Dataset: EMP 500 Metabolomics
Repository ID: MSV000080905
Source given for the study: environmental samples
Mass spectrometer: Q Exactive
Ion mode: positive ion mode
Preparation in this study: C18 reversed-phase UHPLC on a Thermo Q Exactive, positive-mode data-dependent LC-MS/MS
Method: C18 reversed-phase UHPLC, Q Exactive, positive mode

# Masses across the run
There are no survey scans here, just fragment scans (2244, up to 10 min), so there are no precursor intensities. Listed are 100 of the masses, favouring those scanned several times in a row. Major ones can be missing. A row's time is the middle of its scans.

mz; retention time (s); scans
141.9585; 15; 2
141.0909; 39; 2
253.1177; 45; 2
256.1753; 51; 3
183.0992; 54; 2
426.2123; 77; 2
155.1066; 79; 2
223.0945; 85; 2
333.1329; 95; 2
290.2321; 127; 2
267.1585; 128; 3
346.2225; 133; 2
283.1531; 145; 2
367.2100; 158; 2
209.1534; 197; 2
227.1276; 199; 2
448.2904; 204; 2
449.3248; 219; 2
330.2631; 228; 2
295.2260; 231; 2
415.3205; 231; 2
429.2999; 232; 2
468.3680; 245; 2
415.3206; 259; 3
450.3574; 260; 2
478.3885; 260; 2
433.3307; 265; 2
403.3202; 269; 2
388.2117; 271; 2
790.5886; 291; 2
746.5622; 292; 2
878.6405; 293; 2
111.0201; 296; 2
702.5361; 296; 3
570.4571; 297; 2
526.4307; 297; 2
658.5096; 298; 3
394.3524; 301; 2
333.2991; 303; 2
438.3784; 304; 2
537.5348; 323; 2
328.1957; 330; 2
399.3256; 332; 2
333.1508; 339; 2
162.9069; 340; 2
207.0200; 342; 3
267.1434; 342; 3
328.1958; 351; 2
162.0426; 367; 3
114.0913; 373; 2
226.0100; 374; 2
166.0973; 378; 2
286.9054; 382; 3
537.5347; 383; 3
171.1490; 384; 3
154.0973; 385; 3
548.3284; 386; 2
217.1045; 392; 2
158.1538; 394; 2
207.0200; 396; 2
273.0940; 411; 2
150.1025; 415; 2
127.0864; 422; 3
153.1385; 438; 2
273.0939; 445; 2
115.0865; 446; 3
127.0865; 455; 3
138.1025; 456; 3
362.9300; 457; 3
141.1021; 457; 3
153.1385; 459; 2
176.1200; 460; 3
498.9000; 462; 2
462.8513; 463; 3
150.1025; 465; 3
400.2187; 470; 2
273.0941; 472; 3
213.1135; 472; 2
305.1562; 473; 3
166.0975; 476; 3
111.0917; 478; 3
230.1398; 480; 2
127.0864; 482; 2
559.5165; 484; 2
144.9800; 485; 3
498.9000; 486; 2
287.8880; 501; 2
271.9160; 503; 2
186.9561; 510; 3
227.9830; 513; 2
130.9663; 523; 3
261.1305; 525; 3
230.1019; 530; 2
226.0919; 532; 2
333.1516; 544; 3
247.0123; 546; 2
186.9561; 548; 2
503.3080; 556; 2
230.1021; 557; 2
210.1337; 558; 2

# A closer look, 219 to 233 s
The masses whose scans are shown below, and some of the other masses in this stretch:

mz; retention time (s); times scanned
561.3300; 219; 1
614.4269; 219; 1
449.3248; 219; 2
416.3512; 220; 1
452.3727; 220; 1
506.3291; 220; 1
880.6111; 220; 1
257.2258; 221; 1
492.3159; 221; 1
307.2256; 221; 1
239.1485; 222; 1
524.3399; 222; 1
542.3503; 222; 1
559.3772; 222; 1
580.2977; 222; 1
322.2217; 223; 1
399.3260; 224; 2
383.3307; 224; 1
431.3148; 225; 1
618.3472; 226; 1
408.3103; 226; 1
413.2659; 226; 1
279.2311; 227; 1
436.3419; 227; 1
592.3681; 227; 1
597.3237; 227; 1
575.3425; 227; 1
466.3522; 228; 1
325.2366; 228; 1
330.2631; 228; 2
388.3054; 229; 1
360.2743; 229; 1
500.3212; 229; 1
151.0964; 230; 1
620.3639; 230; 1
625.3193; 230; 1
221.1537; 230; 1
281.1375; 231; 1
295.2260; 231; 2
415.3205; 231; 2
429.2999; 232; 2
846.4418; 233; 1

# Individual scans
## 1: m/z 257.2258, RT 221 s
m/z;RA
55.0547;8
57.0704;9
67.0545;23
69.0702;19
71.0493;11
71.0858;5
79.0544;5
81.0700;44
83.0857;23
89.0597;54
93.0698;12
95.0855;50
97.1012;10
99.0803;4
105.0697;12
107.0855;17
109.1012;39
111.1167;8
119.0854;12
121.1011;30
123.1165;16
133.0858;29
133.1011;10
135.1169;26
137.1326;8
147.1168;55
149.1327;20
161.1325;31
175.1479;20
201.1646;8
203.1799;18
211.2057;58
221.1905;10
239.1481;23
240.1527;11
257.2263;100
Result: The ion is C19H29+.
Peak formulas, by exact mass:
  257.2263 C19H29+ precursor
  203.1799 C15H23+ (C4H6 lost)
  201.1646 C15H21+ (C4H8 lost)
  175.1479 C13H19+ (C6H10 lost)
  161.1325 C12H17+ (C7H12 lost)
  149.1327 C11H17+ (C8H12 lost)
  147.1168 C11H15+ (C8H14 lost)
  137.1326 C10H17+ (C9H12 lost)
  135.1169 C10H15+ (C9H14 lost)
  133.1011 C10H13+ (C9H16 lost)
  123.1165 C9H15+ (C10H14 lost)
  121.1011 C9H13+ (C10H16 lost)
  119.0854 C9H11+ (C10H18 lost)
  111.1167 C8H15+ (C11H14 lost)
  109.1012 C8H13+ (C11H16 lost)
  107.0855 C8H11+ (C11H18 lost)
  105.0697 C8H9+ (C11H20 lost)
  97.1012 C7H13+ (C12H16 lost)
  95.0855 C7H11+ (C12H18 lost)
  93.0698 C7H9+ (C12H20 lost)
  83.0857 C6H11+ (C13H18 lost)
  81.0700 C6H9+ (C13H20 lost)
  79.0544 C6H7+ (C13H22 lost)
  71.0858 C5H11+ (C14H18 lost)
  69.0702 C5H9+ (C14H20 lost)
  67.0545 C5H7+ (C14H22 lost)
  57.0704 C4H9+
  55.0547 C4H7+
Ranked candidates:
  0.08 Androstane-3,17-diol, CC12CCC3C(CCC4CC(O)CCC43C)C1CCC2O as [M+H-2H2O]+
  0.08 CC12CCCC1C1CC=C3CC(O)CCC3(C)C1CC2 as [M+H-H2O]+
  0.08 CC12CCCC=C1CCC1C2CCC2(C)C(O)CCC12 as [M+H-H2O]+
  0.76 not listed

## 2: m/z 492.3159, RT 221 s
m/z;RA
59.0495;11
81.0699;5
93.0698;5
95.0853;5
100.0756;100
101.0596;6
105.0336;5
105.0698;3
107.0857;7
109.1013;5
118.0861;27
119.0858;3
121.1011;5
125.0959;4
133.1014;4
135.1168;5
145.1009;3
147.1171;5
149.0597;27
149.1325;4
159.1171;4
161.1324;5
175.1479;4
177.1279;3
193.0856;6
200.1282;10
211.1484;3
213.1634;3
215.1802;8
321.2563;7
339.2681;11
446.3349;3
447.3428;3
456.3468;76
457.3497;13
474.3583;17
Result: Best ion formula, uncertain: C24H46NO9+. This scan alone may not settle the call.
Peak formulas, by exact mass:
  215.1802 C16H23+
  200.1282 C10H18NO3+
  193.0856 C11H13O3+
  161.1324 C12H17+
  149.0597 C9H9O2+
  147.1171 C11H15+
  135.1168 C10H15+
  133.1014 C10H13+
  121.1011 C9H13+
  109.1013 C8H13+
  107.0857 C8H11+
  105.0336 C7H5O+
  101.0596 C5H9O2+
  95.0853 C7H11+
  93.0698 C7H9+
  81.0699 C6H9+
  59.0495 C3H7O+

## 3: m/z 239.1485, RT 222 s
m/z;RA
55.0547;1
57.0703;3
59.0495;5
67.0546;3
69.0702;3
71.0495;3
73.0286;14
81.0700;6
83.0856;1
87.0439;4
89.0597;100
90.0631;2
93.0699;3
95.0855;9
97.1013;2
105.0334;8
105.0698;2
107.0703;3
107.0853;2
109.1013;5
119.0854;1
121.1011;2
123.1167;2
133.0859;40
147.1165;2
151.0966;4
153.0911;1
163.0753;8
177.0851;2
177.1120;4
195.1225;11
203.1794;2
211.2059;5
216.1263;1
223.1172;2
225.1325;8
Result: [M+H]+ of C10H22O6; probably pentaethylene glycol, OCCOCCOCCOCCOCCO or a near isomer. Class: Organooxygen compounds.
Peak formulas, by exact mass:
  225.1325 C9H21O6+ (CH2 lost)
  195.1225 C8H19O5+ (C2H4O lost)
  133.0859 C6H13O3+ (C4H10O3 lost)
  109.1013 C8H13+
  105.0334 C7H5O+
  95.0855 C7H11+
  89.0597 C4H9O2+ (C6H14O4 lost)
  81.0700 C6H9+
  73.0286 C3H5O2+
  59.0495 C3H7O+ (C7H16O5 lost)
Ranked candidates for C10H22O6 [M+H]+:
  0.42 pentaethylene glycol, OCCOCCOCCOCCOCCO
  0.58 not listed

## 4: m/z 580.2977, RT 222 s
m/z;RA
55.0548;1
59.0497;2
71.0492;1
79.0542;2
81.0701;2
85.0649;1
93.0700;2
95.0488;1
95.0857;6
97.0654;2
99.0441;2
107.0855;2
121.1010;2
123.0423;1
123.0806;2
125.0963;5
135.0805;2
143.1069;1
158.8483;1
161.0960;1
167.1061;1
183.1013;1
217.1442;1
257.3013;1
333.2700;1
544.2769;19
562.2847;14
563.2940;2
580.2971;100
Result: Best ion formula, uncertain: C26H46NO13+. This scan alone may not settle the call.
Peak formulas, by exact mass:
  580.2971 C26H46NO13+ precursor
  563.2940 C26H45NO12+•
  562.2847 C26H44NO12+ (H2O lost)
  544.2769 C26H42NO11+ (2 H2O lost)
  217.1442 C11H21O4+
  183.1013 C10H15O3+
  167.1061 C10H15O2+
  161.0960 C11H13O+
  143.1069 C8H15O2+
  135.0805 C9H11O+
  125.0963 C8H13O+
  123.0806 C8H11O+
  121.1010 C9H13+
  107.0855 C8H11+
  99.0441 C5H7O2+
  97.0654 C6H9O+
  95.0857 C7H11+
  95.0488 C6H7O+
  93.0700 C7H9+
  85.0649 C5H9O+
  81.0701 C6H9+
  79.0542 C6H7+
  71.0492 C4H7O+
  59.0497 C3H7O+
  55.0548 C4H7+

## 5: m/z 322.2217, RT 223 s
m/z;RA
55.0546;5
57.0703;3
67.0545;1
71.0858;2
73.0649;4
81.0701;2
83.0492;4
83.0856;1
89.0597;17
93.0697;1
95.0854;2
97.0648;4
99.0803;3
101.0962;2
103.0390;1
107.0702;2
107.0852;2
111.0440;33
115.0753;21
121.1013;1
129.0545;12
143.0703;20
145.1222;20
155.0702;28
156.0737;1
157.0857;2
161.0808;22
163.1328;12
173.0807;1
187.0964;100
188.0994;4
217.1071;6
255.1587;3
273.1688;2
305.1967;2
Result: The ion is C15H32NO6+.
Peak formulas, by exact mass:
  163.1328 C8H19O3+ (C7H13NO3 lost)
  161.0808 C7H13O4+ (C8H19NO2 lost)
  155.0702 C8H11O3+
  145.1222 C8H17O2+ (C7H15NO4 lost)
  143.0703 C7H11O3+
  129.0545 C6H9O3+
  115.0753 C6H11O2+
  111.0440 C6H7O2+
  89.0597 C4H9O2+
  83.0492 C5H7O+
  55.0546 C4H7+

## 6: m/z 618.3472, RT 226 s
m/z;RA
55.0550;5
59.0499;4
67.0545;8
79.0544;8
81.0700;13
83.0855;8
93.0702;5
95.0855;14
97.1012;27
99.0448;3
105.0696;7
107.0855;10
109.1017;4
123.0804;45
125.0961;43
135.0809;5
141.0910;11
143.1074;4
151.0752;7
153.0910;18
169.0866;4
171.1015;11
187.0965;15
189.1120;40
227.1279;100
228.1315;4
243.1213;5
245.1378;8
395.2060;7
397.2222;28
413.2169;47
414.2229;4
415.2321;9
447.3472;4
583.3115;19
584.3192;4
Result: Best ion formula, uncertain: C30H52NO12+. Another ion of the same compound would help confirm this.
Peak formulas, by exact mass:
  583.3115 C30H47O11+ (H2O + NH3 lost)
  415.2321 C21H35O8+
  413.2169 C21H33O8+
  397.2222 C21H33O7+
  395.2060 C21H31O7+
  245.1378 C12H21O5+
  227.1279 C12H19O4+
  189.1120 C9H17O4+
  187.0965 C9H15O4+
  171.1015 C9H15O3+
  169.0866 C9H13O3+
  153.0910 C9H13O2+
  151.0752 C9H11O2+
  141.0910 C8H13O2+
  135.0809 C9H11O+
  125.0961 C8H13O+
  123.0804 C8H11O+
  109.1017 C8H13+
  107.0855 C8H11+
  105.0696 C8H9+
  97.1012 C7H13+
  95.0855 C7H11+
  93.0702 C7H9+
  83.0855 C6H11+
  81.0700 C6H9+
  79.0544 C6H7+
  67.0545 C5H7+
  55.0550 C4H7+

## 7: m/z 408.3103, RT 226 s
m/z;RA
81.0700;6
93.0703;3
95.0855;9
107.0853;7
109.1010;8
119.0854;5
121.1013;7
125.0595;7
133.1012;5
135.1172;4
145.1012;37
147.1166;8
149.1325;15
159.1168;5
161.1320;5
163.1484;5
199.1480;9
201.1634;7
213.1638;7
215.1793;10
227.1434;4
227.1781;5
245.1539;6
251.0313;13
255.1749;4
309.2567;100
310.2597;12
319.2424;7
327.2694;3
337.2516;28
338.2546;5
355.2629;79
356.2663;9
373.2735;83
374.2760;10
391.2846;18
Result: Formula C24H38O4, ion [M+NH4]+. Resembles 12-Ketolithocholic acid (CC(CCC(=O)O)C1CCC2C3CCC4CC(O)CCC4(C)C3CC(=O)C12C) but not peak for peak; possibly an isomer. (Steroids and steroid derivatives).
Peak formulas, by exact mass:
  391.2846 C24H39O4+ (NH3 lost)
  373.2735 C24H37O3+ (H2O + NH3 lost)
  355.2629 C24H35O2+ (2 H2O + NH3 lost)
  337.2516 C24H33O+
  309.2567 C23H33+
  215.1793 C16H23+ (C8H19NO4 lost)
  213.1638 C16H21+
  201.1634 C15H21+
  199.1480 C15H19+
  163.1484 C12H19+
  161.1320 C12H17+
  159.1168 C12H15+
  149.1325 C11H17+
  147.1166 C11H15+
  145.1012 C11H13+
  135.1172 C10H15+
  133.1012 C10H13+
  121.1013 C9H13+
  119.0854 C9H11+
  109.1010 C8H13+
  107.0853 C8H11+
  95.0855 C7H11+
  93.0703 C7H9+
  81.0700 C6H9+

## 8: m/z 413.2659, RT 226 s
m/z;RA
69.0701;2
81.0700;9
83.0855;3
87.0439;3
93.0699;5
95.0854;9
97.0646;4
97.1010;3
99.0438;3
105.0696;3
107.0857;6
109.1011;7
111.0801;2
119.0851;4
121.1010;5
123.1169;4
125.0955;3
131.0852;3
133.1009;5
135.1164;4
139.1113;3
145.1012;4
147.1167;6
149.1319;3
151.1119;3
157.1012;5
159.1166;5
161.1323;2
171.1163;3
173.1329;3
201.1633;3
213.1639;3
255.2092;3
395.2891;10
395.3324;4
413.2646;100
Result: Appears at about the same time as scan 7, and the two masses fit one molecule, C24H38O4, as [M+NH4]+ there and [M+Na]+ here. So this ion is probably C24H38NaO4+.
Peak formulas, by exact mass:
  413.2646 C24H38NaO4+ precursor
  213.1639 C16H21+
  201.1633 C15H21+
  173.1329 C13H17+
  171.1163 C13H15+
  161.1323 C12H17+
  159.1166 C12H15+
  157.1012 C12H13+
  151.1119 C10H15O+
  149.1319 C11H17+
  147.1167 C11H15+
  145.1012 C11H13+
  139.1113 C9H15O+
  135.1164 C10H15+
  133.1009 C10H13+
  131.0852 C10H11+
  125.0955 C8H13O+
  123.1169 C9H15+
  121.1010 C9H13+
  119.0851 C9H11+
  111.0801 C7H11O+
  109.1011 C8H13+
  107.0857 C8H11+
  105.0696 C8H9+
  99.0438 C5H7O2+
  97.1010 C7H13+
  97.0646 C6H9O+
  95.0854 C7H11+
  93.0699 C7H9+
  87.0439 C4H7O2+
  83.0855 C6H11+
  81.0700 C6H9+
  69.0701 C5H9+

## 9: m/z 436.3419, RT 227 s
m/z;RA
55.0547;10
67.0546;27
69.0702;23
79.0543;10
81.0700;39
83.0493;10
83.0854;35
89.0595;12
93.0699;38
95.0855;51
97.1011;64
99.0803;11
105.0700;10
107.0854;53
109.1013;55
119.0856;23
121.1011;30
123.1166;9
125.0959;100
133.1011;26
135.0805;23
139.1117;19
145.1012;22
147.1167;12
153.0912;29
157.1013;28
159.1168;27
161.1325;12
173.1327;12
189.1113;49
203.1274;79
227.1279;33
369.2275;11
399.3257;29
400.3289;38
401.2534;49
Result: Best ion formula, uncertain: C26H46NO4+.
Peak formulas, by exact mass:
  227.1279 C12H19O4+
  203.1274 C10H19O4+
  189.1113 C9H17O4+
  173.1327 C13H17+
  161.1325 C12H17+
  159.1168 C12H15+
  157.1013 C12H13+
  153.0912 C9H13O2+
  147.1167 C11H15+
  145.1012 C11H13+
  139.1117 C9H15O+
  135.0805 C9H11O+
  133.1011 C10H13+
  125.0959 C8H13O+
  123.1166 C9H15+
  121.1011 C9H13+
  119.0856 C9H11+
  109.1013 C8H13+
  107.0854 C8H11+
  105.0700 C8H9+
  99.0803 C6H11O+
  97.1011 C7H13+
  95.0855 C7H11+
  93.0699 C7H9+
  83.0854 C6H11+
  83.0493 C5H7O+
  81.0700 C6H9+
  79.0543 C6H7+
  69.0702 C5H9+
  67.0546 C5H7+
  55.0547 C4H7+
Ranked candidates for C26H42O4 [M+NH4]+:
  0.26 Maxacalcitol, C=C1C(=CC=C2CCCC3(C)C2CCC3C(C)OCCC(C)(C)O)CC(O)CC1O
  0.04 C=C1C(=CC=C2CCCC3(C)C2CCC3C(C)COCC(C)(C)O)CC(O)CC1O
  0.70 not listed

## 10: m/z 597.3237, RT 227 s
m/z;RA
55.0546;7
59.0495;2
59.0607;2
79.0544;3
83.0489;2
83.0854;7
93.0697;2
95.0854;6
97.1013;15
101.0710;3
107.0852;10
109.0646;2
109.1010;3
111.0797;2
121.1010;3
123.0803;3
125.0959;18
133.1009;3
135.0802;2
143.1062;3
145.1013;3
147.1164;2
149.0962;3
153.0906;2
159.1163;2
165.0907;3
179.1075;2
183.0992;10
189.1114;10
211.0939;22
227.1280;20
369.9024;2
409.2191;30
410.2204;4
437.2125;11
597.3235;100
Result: Best ion formula, uncertain: C29H50NaO11+.
Peak formulas, by exact mass:
  597.3235 C29H50NaO11+ precursor
  437.2125 C21H34NaO8+ (C8H16O3 lost)
  409.2191 C20H34NaO7+ (C9H16O4 lost)
  227.1280 C12H19O4+
  211.0939 C9H16NaO4+
  189.1114 C9H17O4+
  183.0992 C8H16NaO3+
  179.1075 C11H15O2+
  165.0907 C10H13O2+
  159.1163 C12H15+
  153.0906 C9H13O2+
  149.0962 C10H13O+
  147.1164 C11H15+
  145.1013 C11H13+
  143.1062 C8H15O2+
  135.0802 C9H11O+
  133.1009 C10H13+
  125.0959 C8H13O+
  123.0803 C8H11O+
  121.1010 C9H13+
  111.0797 C7H11O+
  109.1010 C8H13+
  109.0646 C7H9O+
  107.0852 C8H11+
  97.1013 C7H13+
  95.0854 C7H11+
  93.0697 C7H9+
  83.0854 C6H11+
  83.0489 C5H7O+
  79.0544 C6H7+
  59.0495 C3H7O+
  55.0546 C4H7+

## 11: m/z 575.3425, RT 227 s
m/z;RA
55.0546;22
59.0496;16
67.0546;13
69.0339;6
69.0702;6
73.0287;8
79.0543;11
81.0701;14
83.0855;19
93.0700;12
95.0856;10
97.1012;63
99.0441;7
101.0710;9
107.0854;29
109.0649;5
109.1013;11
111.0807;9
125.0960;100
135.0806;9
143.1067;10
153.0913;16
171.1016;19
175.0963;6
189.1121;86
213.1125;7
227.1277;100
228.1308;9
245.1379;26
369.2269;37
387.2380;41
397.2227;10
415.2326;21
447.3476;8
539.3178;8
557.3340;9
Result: Best ion formula, uncertain: C29H51O11+.
Peak formulas, by exact mass:
  557.3340 C29H49O10+ (H2O lost)
  415.2326 C21H35O8+ (C8H16O3 lost)
  397.2227 C21H33O7+ (C8H18O4 lost)
  387.2380 C20H35O7+ (C9H16O4 lost)
  369.2269 C20H33O6+
  245.1379 C12H21O5+
  227.1277 C12H19O4+
  213.1125 C11H17O4+
  189.1121 C9H17O4+
  175.0963 C8H15O4+
  171.1016 C9H15O3+
  153.0913 C9H13O2+
  143.1067 C8H15O2+
  135.0806 C9H11O+
  125.0960 C8H13O+
  111.0807 C7H11O+
  109.1013 C8H13+
  109.0649 C7H9O+
  107.0854 C8H11+
  99.0441 C5H7O2+
  97.1012 C7H13+
  95.0856 C7H11+
  93.0700 C7H9+
  83.0855 C6H11+
  81.0701 C6H9+
  79.0543 C6H7+
  73.0287 C3H5O2+
  69.0702 C5H9+
  69.0339 C4H5O+
  67.0546 C5H7+
  59.0496 C3H7O+
  55.0546 C4H7+

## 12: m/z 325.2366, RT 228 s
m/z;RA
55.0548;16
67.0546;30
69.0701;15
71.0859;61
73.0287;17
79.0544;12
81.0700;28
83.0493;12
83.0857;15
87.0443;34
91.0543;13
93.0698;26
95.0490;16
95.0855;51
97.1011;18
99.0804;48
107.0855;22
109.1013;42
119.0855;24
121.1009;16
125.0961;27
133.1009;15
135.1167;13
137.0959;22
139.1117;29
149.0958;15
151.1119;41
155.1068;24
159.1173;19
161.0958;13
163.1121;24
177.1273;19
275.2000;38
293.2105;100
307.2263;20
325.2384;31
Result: The ion is C19H33O4+.
Peak formulas, by exact mass:
  325.2384 C19H33O4+ precursor
  307.2263 C19H31O3+ (H2O lost)
  293.2105 C18H29O3+ (CH4O lost)
  275.2000 C18H27O2+
  177.1273 C12H17O+ (C7H16O3 lost)
  163.1121 C11H15O+ (C8H18O3 lost)
  161.0958 C11H13O+
  159.1173 C12H15+
  155.1068 C9H15O2+ (C10H18O2 lost)
  151.1119 C10H15O+ (C9H18O3 lost)
  149.0958 C10H13O+ (C9H20O3 lost)
  139.1117 C9H15O+ (C10H18O3 lost)
  137.0959 C9H13O+ (C10H20O3 lost)
  135.1167 C10H15+ (C9H18O4 lost)
  133.1009 C10H13+ (C9H20O4 lost)
  125.0961 C8H13O+
  121.1009 C9H13+
  119.0855 C9H11+
  109.1013 C8H13+
  107.0855 C8H11+
  99.0804 C6H11O+
  97.1011 C7H13+
  95.0855 C7H11+
  95.0490 C6H7O+
  93.0698 C7H9+
  91.0543 C7H7+
  87.0443 C4H7O2+
  83.0857 C6H11+
  83.0493 C5H7O+
  81.0700 C6H9+
  79.0544 C6H7+
  73.0287 C3H5O2+
  71.0859 C5H11+
  69.0701 C5H9+
  67.0546 C5H7+
  55.0548 C4H7+

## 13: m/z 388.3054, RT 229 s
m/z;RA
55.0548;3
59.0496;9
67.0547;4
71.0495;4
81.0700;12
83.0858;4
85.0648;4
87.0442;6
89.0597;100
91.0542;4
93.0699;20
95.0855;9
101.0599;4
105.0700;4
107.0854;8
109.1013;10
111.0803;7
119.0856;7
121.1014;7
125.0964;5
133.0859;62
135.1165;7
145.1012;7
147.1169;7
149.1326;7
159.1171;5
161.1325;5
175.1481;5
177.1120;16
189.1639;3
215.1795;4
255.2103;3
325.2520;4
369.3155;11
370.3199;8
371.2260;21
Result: C21H42NO5+; most likely C21H38O5 as [M+NH4]+. No structure assigned.
Peak formulas, by exact mass:
  175.1481 C13H19+
  161.1325 C12H17+
  159.1171 C12H15+
  149.1326 C11H17+
  147.1169 C11H15+
  145.1012 C11H13+
  135.1165 C10H15+
  125.0964 C8H13O+
  121.1014 C9H13+
  119.0856 C9H11+
  111.0803 C7H11O+
  109.1013 C8H13+
  107.0854 C8H11+
  95.0855 C7H11+
  93.0699 C7H9+
  87.0442 C4H7O2+
  83.0858 C6H11+
  81.0700 C6H9+
  71.0495 C4H7O+
  59.0496 C3H7O+

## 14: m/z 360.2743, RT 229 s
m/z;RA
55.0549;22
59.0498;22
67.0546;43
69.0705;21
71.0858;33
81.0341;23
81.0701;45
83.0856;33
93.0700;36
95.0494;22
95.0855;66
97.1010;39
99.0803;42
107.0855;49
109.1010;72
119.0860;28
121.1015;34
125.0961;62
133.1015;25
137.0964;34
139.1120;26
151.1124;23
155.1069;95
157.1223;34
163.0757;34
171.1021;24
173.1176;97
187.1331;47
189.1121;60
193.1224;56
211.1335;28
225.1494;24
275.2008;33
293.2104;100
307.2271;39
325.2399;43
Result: C19H38NO5+; most likely C19H34O5 as [M+NH4]+. No structure assigned. Class: Fatty Acyls.
Peak formulas, by exact mass:
  307.2271 C19H31O3+ (2 H2O + NH3 lost)
  293.2104 C18H29O3+
  275.2008 C18H27O2+
  193.1224 C12H17O2+
  189.1121 C9H17O4+ (C10H21NO lost)
  187.1331 C10H19O3+ (C9H19NO2 lost)
  173.1176 C9H17O3+ (C10H21NO2 lost)
  171.1021 C9H15O3+ (C10H23NO2 lost)
  163.0757 C10H11O2+
  157.1223 C9H17O2+
  155.1069 C9H15O2+
  151.1124 C10H15O+
  139.1120 C9H15O+
  137.0964 C9H13O+
  133.1015 C10H13+
  125.0961 C8H13O+
  121.1015 C9H13+
  119.0860 C9H11+
  109.1010 C8H13+
  107.0855 C8H11+
  99.0803 C6H11O+
  97.1010 C7H13+
  95.0855 C7H11+
  95.0494 C6H7O+
  93.0700 C7H9+
  83.0856 C6H11+
  81.0701 C6H9+
  81.0341 C5H5O+
  71.0858 C5H11+
  69.0705 C5H9+
  67.0546 C5H7+
  59.0498 C3H7O+
  55.0549 C4H7+

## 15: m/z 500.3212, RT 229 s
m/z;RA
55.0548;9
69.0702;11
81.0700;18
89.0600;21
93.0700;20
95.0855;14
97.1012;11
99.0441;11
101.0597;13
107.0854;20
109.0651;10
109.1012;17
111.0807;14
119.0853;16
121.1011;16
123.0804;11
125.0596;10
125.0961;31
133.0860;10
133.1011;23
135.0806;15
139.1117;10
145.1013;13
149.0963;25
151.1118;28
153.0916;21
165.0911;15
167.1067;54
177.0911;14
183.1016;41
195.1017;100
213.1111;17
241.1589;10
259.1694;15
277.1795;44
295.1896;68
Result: C26H46NO8+; most likely C26H42O8 as [M+NH4]+. No structure assigned. This scan alone may not settle the call.
Peak formulas, by exact mass:
  295.1896 C17H27O4+
  277.1795 C17H25O3+
  259.1694 C17H23O2+
  241.1589 C17H21O+
  213.1111 C11H17O4+
  195.1017 C11H15O3+
  183.1016 C10H15O3+
  177.0911 C11H13O2+
  167.1067 C10H15O2+
  165.0911 C10H13O2+
  153.0916 C9H13O2+
  151.1118 C10H15O+
  149.0963 C10H13O+
  145.1013 C11H13+
  139.1117 C9H15O+
  135.0806 C9H11O+
  133.1011 C10H13+
  133.0860 C6H13O3+
  125.0961 C8H13O+
  125.0596 C7H9O2+
  123.0804 C8H11O+
  121.1011 C9H13+
  119.0853 C9H11+
  111.0807 C7H11O+
  109.1012 C8H13+
  109.0651 C7H9O+
  107.0854 C8H11+
  101.0597 C5H9O2+
  99.0441 C5H7O2+
  97.1012 C7H13+
  95.0855 C7H11+
  93.0700 C7H9+
  89.0600 C4H9O2+
  81.0700 C6H9+
  69.0702 C5H9+
  55.0548 C4H7+

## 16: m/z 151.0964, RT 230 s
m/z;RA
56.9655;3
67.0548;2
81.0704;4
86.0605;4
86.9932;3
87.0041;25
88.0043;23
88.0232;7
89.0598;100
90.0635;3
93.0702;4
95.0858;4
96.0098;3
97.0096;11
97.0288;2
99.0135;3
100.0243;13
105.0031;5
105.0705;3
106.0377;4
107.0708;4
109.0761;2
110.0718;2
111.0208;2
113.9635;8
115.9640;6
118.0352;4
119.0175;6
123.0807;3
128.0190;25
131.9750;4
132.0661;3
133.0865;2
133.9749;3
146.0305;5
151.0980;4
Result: [M+H]+ of C6H14O4, probably Triethylene glycol, OCCOCCOCCO.
Peak formulas, by exact mass:
  151.0980 C6H15O4+ precursor
  89.0598 C4H9O2+ (C2H6O2 lost)
Ranked candidates for C6H14O4 [M+H]+:
  0.70 Triethylene glycol, OCCOCCOCCO
  0.30 not listed

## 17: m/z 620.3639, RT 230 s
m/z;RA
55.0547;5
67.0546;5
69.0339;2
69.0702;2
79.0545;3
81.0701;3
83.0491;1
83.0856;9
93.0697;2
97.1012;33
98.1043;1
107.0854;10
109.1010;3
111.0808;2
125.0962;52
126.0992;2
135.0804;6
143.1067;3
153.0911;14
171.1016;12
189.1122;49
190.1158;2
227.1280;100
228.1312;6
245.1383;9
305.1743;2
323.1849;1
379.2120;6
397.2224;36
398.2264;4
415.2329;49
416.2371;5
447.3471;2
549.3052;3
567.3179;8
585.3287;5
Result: Best ion formula, uncertain: C30H54NO12+.
Peak formulas, by exact mass:
  585.3287 C30H49O11+ (H2O + NH3 lost)
  567.3179 C30H47O10+ (2 H2O + NH3 lost)
  415.2329 C21H35O8+
  397.2224 C21H33O7+
  245.1383 C12H21O5+
  227.1280 C12H19O4+
  189.1122 C9H17O4+
  171.1016 C9H15O3+
  153.0911 C9H13O2+
  135.0804 C9H11O+
  125.0962 C8H13O+
  107.0854 C8H11+
  97.1012 C7H13+
  83.0856 C6H11+
  67.0546 C5H7+
  55.0547 C4H7+

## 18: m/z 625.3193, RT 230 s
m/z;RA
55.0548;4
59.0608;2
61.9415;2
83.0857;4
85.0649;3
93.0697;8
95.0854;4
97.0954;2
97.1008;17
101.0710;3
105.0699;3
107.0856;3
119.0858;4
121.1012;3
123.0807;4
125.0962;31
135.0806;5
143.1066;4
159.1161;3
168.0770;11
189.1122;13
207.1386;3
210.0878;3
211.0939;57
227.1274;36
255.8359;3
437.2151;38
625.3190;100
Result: Best ion formula, uncertain: C30H50NaO12+.
Peak formulas, by exact mass:
  625.3190 C30H50NaO12+ precursor
  227.1274 C12H19O4+
  211.0939 C9H16NaO4+
  207.1386 C13H19O2+
  189.1122 C9H17O4+
  159.1161 C12H15+
  143.1066 C8H15O2+
  135.0806 C9H11O+
  125.0962 C8H13O+
  123.0807 C8H11O+
  121.1012 C9H13+
  119.0858 C9H11+
  107.0856 C8H11+
  105.0699 C8H9+
  97.1008 C7H13+
  95.0854 C7H11+
  93.0697 C7H9+
  85.0649 C5H9O+
  83.0857 C6H11+
  55.0548 C4H7+

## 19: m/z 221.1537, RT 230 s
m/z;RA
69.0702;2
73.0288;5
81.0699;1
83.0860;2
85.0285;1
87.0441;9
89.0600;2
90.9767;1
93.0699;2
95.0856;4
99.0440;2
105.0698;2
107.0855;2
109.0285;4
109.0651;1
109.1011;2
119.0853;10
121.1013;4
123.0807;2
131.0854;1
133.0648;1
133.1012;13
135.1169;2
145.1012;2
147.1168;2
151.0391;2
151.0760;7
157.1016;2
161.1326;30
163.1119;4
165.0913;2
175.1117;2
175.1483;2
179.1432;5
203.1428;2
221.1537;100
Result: The ion is C14H21O2+.
Peak formulas, by exact mass:
  221.1537 C14H21O2+ precursor
  203.1428 C14H19O+ (H2O lost)
  179.1432 C12H19O+ (C2H2O lost)
  175.1483 C13H19+ (CH2O2 lost)
  175.1117 C12H15O+ (C2H6O lost)
  165.0913 C10H13O2+ (C4H8 lost)
  163.1119 C11H15O+ (C3H6O lost)
  161.1326 C12H17+ (C2H4O2 lost)
  157.1016 C12H13+
  151.0760 C9H11O2+ (C5H10 lost)
  147.1168 C11H15+ (C3H6O2 lost)
  145.1012 C11H13+ (C3H8O2 lost)
  135.1169 C10H15+ (C4H6O2 lost)
  133.1012 C10H13+ (C4H8O2 lost)
  133.0648 C9H9O+ (C5H12O lost)
  131.0854 C10H11+ (C4H10O2 lost)
  123.0807 C8H11O+ (C6H10O lost)
  121.1013 C9H13+ (C5H8O2 lost)
  119.0853 C9H11+ (C5H10O2 lost)
  109.1011 C8H13+ (C6H8O2 lost)
  109.0651 C7H9O+ (C7H12O lost)
  109.0285 C6H5O2+ (C8H16 lost)
  107.0855 C8H11+ (C6H10O2 lost)
  105.0698 C8H9+ (C6H12O2 lost)
  99.0440 C5H7O2+ (C9H14 lost)
  95.0856 C7H11+ (C7H10O2 lost)
  93.0699 C7H9+ (C7H12O2 lost)
  87.0441 C4H7O2+ (C10H14 lost)
  85.0285 C4H5O2+ (C10H16 lost)
  83.0860 C6H11+ (C8H10O2 lost)
  81.0699 C6H9+ (C8H12O2 lost)
  73.0288 C3H5O2+ (C11H16 lost)
  69.0702 C5H9+ (C9H12O2 lost)

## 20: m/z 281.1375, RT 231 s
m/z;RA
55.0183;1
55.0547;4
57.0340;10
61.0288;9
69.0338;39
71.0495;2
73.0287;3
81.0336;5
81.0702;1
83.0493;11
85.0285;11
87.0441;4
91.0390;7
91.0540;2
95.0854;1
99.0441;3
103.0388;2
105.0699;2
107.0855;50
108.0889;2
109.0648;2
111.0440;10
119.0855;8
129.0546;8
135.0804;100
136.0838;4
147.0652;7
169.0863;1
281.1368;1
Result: The ion is C15H21O5+.
Peak formulas, by exact mass:
  281.1368 C15H21O5+ precursor
  147.0652 C6H11O4+ (C9H10O lost)
  135.0804 C9H11O+ (C6H10O4 lost)
  129.0546 C6H9O3+ (C9H12O2 lost)
  119.0855 C9H11+ (C6H10O5 lost)
  111.0440 C6H7O2+ (C9H14O3 lost)
  107.0855 C8H11+ (C7H10O5 lost)
  91.0390 C3H7O3+ (C12H14O2 lost)
  85.0285 C4H5O2+ (C11H16O3 lost)
  83.0493 C5H7O+ (C10H14O4 lost)
  81.0336 C5H5O+
  69.0338 C4H5O+
  61.0288 C2H5O2+
  57.0340 C3H5O+
Ranked candidates for C15H22O6 [M+H-H2O]+:
  0.27 Cc1ccc(C2OC(CO)C(O)C(C(O)CO)O2)cc1C
  0.09 Cc1ccc(C2OCC(O)C(C(O)C(O)CO)O2)cc1C
  0.07 Cc1ccc(C2OCC(O)C(C(O)C(O)CO)O2)c(C)c1
  0.57 not listed

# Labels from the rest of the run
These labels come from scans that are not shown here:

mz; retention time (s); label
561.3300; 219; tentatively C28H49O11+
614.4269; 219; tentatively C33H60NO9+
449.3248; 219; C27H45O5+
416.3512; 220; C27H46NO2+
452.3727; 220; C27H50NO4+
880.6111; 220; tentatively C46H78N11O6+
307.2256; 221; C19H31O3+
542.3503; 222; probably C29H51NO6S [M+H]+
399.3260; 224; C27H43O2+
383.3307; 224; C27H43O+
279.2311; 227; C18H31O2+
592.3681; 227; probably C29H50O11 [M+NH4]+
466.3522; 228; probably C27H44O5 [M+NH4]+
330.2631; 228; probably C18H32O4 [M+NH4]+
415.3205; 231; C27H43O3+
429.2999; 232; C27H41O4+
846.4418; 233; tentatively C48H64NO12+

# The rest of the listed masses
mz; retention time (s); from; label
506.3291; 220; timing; probably [M+H-2H2O]+ of the molecule that gives 542.3503 (C29H51NO6S)
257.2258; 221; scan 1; C19H29+
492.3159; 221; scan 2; tentatively C24H46NO9+
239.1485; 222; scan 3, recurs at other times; likely pentaethylene glycol or an isomer, C10H22O6 [M+H]+, usually a lab contaminant (perhaps background, or a peak's tail)
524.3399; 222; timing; probably [M+H-H2O]+ of the molecule that gives 542.3503 (C29H51NO6S)
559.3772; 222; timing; probably [M+NH4]+ of the molecule that gives 542.3503 (C29H51NO6S)
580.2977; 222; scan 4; tentatively C26H46NO13+
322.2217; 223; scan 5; C15H32NO6+
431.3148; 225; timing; probably [M+H-H2O]+ of the molecule that gives 466.3522 (C27H44O5)
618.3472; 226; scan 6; tentatively C30H52NO12+
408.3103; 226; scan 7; tentatively 12-Ketolithocholic acid or an isomer, C24H38O4 [M+NH4]+
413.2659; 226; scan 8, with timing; probably [M+Na]+ of the molecule that gives 408.3103 (tentatively 12-Ketolithocholic acid or an isomer)
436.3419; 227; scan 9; tentatively C26H46NO4+
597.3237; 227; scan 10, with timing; probably [M+Na]+ of the molecule that gives 592.3681 (C29H50O11)
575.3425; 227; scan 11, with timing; probably [M+H]+ of the molecule that gives 592.3681 (C29H50O11)
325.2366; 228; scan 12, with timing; probably [M+H-H2O]+ of the molecule that gives 360.2743 (C19H34O5)
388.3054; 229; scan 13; probably C21H38O5 [M+NH4]+
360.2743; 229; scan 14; probably C19H34O5 [M+NH4]+
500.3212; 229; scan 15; probably C26H42O8 [M+NH4]+
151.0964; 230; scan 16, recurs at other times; likely Triethylene glycol, C6H14O4 [M+H]+, usually a lab contaminant (perhaps background, or a peak's tail)
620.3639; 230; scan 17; tentatively C30H54NO12+
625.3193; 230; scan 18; tentatively C30H50NaO12+
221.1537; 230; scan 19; C14H21O2+
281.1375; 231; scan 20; C15H21O5+
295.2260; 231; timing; probably [M+H-H2O]+ of the molecule that gives 330.2631 (C18H32O4)

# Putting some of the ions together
- At 222 s, 4 masses probably come from one molecule, C29H51NO6S: 542.3503 [M+H]+, 559.3772 [M+NH4]+, 524.3399 [M+H-H2O]+ and 506.3291 [M+H-2H2O]+.
- At 226 s, 2 masses probably come from one molecule, tentatively 12-Ketolithocholic acid or an isomer (C24H38O4): 408.3103 [M+NH4]+ and 413.2659 [M+Na]+.
- At 227 s, 3 masses probably come from one molecule, C29H50O11: 592.3681 [M+NH4]+, 575.3425 [M+H]+ and 597.3237 [M+Na]+.
- At 228 s, 2 masses probably come from one molecule, C27H44O5: 466.3522 [M+NH4]+ and 431.3148 [M+H-H2O]+.
- At 228 s, 2 masses probably come from one molecule, C18H32O4: 330.2631 [M+NH4]+ and 295.2260 [M+H-H2O]+.
- At 229 s, 2 masses probably come from one molecule, C19H34O5: 360.2743 [M+NH4]+ and 325.2366 [M+H-H2O]+.